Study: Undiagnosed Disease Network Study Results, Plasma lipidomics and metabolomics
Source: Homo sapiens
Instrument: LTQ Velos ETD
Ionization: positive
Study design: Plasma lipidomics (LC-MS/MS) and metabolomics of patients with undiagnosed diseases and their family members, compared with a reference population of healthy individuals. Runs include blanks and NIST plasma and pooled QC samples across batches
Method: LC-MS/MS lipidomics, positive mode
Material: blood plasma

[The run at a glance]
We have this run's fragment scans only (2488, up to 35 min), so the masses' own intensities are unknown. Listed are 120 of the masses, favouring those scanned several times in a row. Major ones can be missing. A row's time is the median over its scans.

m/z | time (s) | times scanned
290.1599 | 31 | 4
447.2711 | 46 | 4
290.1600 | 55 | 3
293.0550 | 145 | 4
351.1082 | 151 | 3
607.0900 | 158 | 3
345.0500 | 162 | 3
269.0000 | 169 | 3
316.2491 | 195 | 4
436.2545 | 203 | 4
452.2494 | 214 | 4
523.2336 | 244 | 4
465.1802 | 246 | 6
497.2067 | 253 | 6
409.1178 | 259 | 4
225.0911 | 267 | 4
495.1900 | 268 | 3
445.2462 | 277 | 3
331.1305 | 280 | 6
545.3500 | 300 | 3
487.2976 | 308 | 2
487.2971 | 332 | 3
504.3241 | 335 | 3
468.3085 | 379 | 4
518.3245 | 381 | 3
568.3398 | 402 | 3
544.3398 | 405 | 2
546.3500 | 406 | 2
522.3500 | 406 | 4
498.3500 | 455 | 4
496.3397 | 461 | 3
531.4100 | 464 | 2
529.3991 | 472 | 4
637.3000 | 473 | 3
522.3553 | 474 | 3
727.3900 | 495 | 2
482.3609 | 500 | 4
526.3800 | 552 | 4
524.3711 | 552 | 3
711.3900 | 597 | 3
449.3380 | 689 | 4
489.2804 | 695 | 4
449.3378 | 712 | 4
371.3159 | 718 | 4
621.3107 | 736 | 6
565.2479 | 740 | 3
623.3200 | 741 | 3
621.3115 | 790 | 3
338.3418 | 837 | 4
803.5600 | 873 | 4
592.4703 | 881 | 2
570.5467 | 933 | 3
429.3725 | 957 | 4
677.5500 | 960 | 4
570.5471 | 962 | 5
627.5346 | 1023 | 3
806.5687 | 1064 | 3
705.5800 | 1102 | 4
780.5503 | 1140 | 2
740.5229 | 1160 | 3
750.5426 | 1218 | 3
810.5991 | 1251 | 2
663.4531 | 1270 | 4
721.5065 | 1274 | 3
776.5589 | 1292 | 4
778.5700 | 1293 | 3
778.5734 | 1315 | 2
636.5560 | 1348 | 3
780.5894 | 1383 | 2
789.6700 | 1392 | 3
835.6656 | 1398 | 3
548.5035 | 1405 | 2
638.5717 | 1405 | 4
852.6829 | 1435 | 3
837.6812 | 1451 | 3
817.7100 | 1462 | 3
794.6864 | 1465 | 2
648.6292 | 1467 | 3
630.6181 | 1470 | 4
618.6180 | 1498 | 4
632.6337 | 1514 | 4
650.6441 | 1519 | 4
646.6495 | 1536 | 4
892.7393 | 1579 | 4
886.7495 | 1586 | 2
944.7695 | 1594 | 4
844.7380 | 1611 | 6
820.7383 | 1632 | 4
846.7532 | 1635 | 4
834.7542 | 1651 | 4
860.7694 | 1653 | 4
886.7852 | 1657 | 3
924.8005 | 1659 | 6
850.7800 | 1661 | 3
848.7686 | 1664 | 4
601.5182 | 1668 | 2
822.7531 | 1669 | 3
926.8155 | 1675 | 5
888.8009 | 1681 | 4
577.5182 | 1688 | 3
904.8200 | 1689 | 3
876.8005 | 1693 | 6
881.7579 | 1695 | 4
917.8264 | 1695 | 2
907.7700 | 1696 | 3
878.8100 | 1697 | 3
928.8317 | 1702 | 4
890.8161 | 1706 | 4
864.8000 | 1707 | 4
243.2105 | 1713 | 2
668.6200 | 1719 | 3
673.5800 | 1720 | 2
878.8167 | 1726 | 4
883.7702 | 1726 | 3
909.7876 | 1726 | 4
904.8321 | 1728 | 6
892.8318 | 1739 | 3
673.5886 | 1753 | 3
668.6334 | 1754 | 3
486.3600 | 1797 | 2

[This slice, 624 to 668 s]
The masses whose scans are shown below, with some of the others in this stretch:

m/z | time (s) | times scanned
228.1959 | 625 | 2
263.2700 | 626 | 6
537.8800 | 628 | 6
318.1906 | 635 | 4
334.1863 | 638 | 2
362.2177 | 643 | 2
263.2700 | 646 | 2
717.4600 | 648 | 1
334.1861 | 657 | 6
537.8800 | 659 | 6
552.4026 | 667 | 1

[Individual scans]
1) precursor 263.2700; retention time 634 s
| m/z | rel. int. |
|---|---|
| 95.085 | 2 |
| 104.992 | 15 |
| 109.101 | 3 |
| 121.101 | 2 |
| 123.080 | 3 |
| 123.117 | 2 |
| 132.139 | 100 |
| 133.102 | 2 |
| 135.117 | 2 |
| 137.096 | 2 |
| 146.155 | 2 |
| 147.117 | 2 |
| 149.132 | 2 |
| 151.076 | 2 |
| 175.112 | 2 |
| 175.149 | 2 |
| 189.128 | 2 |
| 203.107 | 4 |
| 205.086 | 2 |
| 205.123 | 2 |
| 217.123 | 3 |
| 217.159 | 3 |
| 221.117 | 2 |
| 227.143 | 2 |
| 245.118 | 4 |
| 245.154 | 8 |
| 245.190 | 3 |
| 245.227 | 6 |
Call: Best ion formula, uncertain: C14H35N2O2+.
Annotated peaks: 132.139 C7H18NO+

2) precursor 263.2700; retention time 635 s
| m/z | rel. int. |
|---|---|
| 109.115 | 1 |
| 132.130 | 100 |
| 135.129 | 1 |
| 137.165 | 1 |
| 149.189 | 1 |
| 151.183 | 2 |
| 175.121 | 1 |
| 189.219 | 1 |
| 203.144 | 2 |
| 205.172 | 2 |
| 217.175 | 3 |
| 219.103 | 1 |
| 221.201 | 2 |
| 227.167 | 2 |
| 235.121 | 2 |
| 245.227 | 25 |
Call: Best ion formula, uncertain: C14H35N2O2+. A better scan would help confirm this. Much of the strong signal is not assigned to this ion.

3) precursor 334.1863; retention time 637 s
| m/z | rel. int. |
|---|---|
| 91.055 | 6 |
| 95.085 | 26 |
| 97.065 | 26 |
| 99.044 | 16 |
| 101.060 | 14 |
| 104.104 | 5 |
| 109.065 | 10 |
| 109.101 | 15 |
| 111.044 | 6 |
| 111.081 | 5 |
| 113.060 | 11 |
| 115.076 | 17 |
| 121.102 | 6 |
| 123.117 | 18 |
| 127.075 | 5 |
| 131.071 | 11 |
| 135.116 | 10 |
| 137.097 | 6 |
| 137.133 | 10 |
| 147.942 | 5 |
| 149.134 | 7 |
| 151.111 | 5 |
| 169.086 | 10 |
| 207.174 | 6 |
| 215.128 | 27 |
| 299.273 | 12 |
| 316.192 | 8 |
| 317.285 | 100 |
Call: Best ion formula, uncertain: C15H28NO7+. This spectrum alone may not be enough to confirm it.
Annotated peaks: 91.055 C7H7+ | 95.085 C7H11+ | 97.065 C6H9O+ | 99.044 C5H7O2+ | 101.060 C5H9O2+ | 109.065 C7H9O+ | 109.101 C8H13+ | 111.044 C6H7O2+ | 111.081 C7H11O+ | 113.060 C6H9O2+ | 115.076 C6H11O2+ | 121.102 C9H13+ | 123.117 C9H15+ | 127.075 C7H11O2+ | 131.071 C6H11O3+ | 135.116 C10H15+ | 137.097 C9H13O+ | 137.133 C10H17+ | 169.086 C9H13O3+ | 207.174 C14H23O+ | 215.128 C11H19O4+

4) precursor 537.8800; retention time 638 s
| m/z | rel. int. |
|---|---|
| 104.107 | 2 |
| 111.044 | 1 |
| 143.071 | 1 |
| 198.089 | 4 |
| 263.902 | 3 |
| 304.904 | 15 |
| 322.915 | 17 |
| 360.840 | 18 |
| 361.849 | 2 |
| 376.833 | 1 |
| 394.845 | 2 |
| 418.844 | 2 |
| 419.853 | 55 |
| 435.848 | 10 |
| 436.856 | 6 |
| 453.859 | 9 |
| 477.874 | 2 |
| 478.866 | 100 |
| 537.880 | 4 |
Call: Likely inorganic or metal-containing ion.

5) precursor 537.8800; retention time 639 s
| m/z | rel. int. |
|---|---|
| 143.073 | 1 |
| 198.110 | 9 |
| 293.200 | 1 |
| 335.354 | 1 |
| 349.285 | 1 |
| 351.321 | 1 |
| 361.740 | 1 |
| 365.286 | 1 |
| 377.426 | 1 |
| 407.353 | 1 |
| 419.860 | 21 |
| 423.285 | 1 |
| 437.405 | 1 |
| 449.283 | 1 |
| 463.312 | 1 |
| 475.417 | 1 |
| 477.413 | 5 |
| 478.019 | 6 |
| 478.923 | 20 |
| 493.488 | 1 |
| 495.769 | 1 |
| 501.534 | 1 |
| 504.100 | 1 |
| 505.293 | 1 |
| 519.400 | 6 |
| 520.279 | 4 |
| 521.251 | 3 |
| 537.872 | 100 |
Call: Likely inorganic or metal-containing ion. A better scan would help confirm this.

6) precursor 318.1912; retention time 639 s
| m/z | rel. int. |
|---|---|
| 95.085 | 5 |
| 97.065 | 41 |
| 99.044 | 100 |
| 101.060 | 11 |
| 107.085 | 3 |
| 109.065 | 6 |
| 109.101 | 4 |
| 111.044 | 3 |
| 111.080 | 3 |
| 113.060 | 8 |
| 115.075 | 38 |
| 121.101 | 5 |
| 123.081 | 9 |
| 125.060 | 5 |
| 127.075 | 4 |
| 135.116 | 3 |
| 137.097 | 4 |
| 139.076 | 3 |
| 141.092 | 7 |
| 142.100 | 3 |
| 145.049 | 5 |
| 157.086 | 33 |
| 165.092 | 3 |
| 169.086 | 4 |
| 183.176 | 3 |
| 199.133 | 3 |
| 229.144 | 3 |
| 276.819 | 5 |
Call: Ion C15H28NO6+, likely [M+NH4]+ of C15H24O6; structure open.
Structure candidates for C15H24O6 [M+NH4]+, most likely first: CC=COC1C(C2COC(C)(C)O2)OC2OC(C)(C)OC21 (11%) | something else (89%)
Annotated peaks: 95.085 C7H11+ | 97.065 C6H9O+ | 99.044 C5H7O2+ | 101.060 C5H9O2+ | 109.065 C7H9O+ | 113.060 C6H9O2+ | 115.075 C6H11O2+ | 121.101 C9H13+ | 123.081 C8H11O+ | 125.060 C7H9O2+ | 127.075 C7H11O2+ | 141.092 C8H13O2+ | 145.049 C6H9O4+ | 157.086 C8H13O3+ | 169.086 C9H13O3+

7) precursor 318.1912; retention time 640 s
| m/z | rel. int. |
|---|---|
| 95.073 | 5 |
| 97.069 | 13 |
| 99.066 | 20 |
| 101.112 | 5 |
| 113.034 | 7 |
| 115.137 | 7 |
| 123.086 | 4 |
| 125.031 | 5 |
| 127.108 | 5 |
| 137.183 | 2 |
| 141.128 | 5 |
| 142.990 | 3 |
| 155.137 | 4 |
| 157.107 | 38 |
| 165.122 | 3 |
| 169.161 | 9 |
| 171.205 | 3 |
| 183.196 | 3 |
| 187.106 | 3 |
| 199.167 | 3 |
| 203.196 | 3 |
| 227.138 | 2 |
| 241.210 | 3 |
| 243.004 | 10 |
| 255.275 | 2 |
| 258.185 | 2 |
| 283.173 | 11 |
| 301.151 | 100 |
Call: Composition C15H28NO6+; not identified further. A better scan would help confirm this.

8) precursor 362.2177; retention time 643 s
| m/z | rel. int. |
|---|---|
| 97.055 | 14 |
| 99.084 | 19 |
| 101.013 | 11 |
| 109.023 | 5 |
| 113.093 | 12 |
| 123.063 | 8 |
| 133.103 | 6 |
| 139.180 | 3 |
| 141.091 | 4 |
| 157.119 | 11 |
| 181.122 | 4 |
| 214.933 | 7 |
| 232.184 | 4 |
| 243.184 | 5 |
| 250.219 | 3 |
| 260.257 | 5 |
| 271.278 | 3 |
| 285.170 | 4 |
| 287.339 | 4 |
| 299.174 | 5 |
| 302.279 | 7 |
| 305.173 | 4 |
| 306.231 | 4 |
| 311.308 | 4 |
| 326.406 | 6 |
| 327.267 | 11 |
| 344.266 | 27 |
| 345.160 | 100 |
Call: Composition C17H32NO7+; not identified further. A better scan would help confirm this.

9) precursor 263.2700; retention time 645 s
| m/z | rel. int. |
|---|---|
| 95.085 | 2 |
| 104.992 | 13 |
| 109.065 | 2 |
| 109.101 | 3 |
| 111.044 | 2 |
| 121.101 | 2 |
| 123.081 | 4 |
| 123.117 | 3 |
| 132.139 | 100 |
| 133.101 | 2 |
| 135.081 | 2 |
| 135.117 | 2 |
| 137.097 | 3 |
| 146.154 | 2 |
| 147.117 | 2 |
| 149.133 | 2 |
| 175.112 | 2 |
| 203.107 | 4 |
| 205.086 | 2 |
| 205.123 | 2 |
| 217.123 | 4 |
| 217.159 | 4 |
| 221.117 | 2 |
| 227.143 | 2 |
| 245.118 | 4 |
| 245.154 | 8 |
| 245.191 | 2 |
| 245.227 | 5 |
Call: Best ion formula, uncertain: C14H35N2O2+.
Annotated peaks: 132.139 C7H18NO+

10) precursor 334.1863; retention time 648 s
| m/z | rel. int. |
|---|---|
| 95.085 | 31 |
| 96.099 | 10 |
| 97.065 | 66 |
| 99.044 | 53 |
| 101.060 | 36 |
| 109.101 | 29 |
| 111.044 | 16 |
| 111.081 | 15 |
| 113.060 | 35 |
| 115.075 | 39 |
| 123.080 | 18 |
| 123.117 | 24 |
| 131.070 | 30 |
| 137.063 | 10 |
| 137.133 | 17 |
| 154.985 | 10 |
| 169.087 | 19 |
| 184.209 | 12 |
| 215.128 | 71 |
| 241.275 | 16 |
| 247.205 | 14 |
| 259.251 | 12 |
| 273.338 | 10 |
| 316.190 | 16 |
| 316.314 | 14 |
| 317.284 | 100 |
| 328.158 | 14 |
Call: Best ion formula, uncertain: C15H28NO7+. This spectrum alone may not be enough to confirm it.
Annotated peaks: 95.085 C7H11+ | 97.065 C6H9O+ | 99.044 C5H7O2+ | 101.060 C5H9O2+ | 109.101 C8H13+ | 111.044 C6H7O2+ | 111.081 C7H11O+ | 113.060 C6H9O2+ | 115.075 C6H11O2+ | 123.080 C8H11O+ | 123.117 C9H15+ | 131.070 C6H11O3+ | 137.133 C10H17+ | 215.128 C11H19O4+

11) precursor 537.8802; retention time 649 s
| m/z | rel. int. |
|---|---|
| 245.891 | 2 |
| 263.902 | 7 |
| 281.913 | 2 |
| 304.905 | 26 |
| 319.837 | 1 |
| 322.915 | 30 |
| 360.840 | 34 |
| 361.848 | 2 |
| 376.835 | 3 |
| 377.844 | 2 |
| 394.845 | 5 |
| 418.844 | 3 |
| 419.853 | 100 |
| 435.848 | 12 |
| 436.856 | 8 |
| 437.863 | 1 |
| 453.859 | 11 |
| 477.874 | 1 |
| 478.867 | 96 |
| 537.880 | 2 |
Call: Likely inorganic or metal-containing ion.

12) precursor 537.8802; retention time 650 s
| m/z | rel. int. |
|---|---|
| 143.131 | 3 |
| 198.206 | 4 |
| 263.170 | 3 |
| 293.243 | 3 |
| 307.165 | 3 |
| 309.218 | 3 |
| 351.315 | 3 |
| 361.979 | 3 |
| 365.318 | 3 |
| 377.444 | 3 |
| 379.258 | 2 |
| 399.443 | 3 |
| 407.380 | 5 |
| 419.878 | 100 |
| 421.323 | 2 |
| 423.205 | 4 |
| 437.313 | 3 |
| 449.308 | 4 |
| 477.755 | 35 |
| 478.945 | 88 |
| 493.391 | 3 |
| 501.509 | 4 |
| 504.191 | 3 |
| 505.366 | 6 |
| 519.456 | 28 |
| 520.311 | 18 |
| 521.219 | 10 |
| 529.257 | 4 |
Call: Likely inorganic or metal-containing ion. A better scan would help confirm this.

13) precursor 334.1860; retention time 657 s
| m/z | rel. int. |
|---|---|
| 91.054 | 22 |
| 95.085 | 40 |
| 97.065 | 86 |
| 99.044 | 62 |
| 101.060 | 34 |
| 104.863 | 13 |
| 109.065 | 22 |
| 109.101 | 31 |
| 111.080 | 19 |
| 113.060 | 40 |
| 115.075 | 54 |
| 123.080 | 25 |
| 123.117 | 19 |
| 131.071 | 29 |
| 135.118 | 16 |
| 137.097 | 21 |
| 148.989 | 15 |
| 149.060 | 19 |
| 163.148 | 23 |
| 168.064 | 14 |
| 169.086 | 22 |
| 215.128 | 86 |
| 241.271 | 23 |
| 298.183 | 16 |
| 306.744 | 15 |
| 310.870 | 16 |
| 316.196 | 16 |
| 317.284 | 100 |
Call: Best ion formula, uncertain: C15H28NO7+. This spectrum alone may not be enough to confirm it.
Annotated peaks: 91.054 C7H7+ | 95.085 C7H11+ | 97.065 C6H9O+ | 99.044 C5H7O2+ | 101.060 C5H9O2+ | 109.065 C7H9O+ | 109.101 C8H13+ | 111.080 C7H11O+ | 113.060 C6H9O2+ | 115.075 C6H11O2+ | 123.080 C8H11O+ | 123.117 C9H15+ | 131.071 C6H11O3+ | 135.118 C10H15+ | 137.097 C9H13O+ | 149.060 C9H9O2+ | 163.148 C12H19+ | 169.086 C9H13O3+ | 215.128 C11H19O4+

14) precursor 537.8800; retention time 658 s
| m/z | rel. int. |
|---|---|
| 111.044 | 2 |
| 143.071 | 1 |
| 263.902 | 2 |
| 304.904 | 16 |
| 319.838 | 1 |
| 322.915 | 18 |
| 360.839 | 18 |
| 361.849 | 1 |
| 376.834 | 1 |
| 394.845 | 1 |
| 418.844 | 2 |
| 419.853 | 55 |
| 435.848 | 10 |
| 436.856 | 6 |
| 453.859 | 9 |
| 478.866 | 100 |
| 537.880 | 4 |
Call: Likely inorganic or metal-containing ion.

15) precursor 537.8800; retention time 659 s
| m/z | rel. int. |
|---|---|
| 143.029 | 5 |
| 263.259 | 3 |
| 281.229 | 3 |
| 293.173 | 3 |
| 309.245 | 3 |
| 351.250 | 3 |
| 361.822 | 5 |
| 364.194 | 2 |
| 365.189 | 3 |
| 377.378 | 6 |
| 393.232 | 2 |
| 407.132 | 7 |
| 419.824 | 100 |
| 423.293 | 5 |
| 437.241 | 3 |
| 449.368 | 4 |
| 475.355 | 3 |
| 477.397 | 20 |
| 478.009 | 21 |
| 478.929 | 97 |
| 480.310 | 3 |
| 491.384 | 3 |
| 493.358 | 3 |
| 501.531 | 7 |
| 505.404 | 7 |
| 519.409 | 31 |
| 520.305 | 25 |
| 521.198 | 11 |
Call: Likely inorganic or metal-containing ion. A better scan would help confirm this.

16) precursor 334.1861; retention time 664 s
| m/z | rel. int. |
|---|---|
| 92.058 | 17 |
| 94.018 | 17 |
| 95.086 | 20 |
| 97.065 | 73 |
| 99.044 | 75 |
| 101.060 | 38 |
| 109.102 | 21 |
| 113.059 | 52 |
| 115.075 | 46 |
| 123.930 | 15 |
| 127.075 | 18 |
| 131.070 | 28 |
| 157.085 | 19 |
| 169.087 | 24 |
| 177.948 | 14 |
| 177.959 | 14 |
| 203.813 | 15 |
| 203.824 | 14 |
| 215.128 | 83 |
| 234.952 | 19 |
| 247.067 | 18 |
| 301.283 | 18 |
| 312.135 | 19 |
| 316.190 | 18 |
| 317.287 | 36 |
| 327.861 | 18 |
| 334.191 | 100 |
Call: Best ion formula, uncertain: C15H28NO7+. This spectrum alone may not be enough to confirm it.
Annotated peaks: 95.086 C7H11+ | 97.065 C6H9O+ | 99.044 C5H7O2+ | 101.060 C5H9O2+ | 113.059 C6H9O2+ | 115.075 C6H11O2+ | 127.075 C7H11O2+ | 131.070 C6H11O3+ | 169.087 C9H13O3+ | 215.128 C11H19O4+

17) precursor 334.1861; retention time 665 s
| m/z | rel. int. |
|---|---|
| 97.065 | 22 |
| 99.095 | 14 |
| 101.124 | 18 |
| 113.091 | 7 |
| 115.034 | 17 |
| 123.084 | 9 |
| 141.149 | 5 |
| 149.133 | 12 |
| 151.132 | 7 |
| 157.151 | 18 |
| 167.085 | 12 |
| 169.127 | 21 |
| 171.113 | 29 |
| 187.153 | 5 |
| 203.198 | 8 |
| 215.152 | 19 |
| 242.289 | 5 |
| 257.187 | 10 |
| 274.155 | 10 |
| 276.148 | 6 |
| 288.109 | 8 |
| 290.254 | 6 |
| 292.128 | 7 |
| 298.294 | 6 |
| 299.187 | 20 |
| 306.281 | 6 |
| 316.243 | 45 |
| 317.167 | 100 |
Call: Low-mass fragments fit 149.133 C11H17+, 97.065 C6H9O+. Formula: undetermined. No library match.

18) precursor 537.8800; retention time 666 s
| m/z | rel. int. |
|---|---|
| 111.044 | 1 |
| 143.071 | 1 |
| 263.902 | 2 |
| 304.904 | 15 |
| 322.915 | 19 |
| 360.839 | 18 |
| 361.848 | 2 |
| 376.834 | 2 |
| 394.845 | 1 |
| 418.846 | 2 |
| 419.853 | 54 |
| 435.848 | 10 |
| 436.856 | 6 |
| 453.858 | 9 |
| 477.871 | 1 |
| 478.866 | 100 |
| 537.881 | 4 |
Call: Likely inorganic or metal-containing ion.

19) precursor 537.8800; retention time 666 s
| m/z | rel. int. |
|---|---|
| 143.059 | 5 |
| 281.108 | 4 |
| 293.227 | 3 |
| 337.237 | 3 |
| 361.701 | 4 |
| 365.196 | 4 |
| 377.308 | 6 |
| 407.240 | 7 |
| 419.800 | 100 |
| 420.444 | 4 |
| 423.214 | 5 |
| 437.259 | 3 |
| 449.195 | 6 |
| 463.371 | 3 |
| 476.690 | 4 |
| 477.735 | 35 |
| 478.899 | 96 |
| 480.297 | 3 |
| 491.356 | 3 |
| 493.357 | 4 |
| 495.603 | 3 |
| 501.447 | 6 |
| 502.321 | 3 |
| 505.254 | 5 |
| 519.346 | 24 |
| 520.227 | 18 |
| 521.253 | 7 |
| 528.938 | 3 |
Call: Likely inorganic or metal-containing ion. A better scan would help confirm this.

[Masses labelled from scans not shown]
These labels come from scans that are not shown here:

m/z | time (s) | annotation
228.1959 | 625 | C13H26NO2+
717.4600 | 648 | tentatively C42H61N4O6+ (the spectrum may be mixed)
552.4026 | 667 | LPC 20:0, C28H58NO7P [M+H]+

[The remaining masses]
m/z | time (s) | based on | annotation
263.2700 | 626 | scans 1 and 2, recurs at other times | tentatively C14H35N2O2+ (perhaps background, or a peak's tail)
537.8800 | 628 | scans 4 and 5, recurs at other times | probably an inorganic or metal-containing ion (perhaps background, or a peak's tail)
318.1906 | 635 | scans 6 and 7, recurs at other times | probably C15H24O6 [M+NH4]+ (perhaps background, or a peak's tail)
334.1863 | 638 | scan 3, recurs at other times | tentatively C15H28NO7+ (perhaps background, or a peak's tail)
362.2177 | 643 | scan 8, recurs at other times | probably C17H32NO7+ (perhaps background, or a peak's tail)
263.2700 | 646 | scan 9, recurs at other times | tentatively C14H35N2O2+ (perhaps background, or a peak's tail)
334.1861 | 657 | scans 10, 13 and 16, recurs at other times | tentatively C15H28NO7+ (perhaps background, or a peak's tail)
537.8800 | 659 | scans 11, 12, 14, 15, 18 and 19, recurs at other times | probably an inorganic or metal-containing ion (perhaps background, or a peak's tail)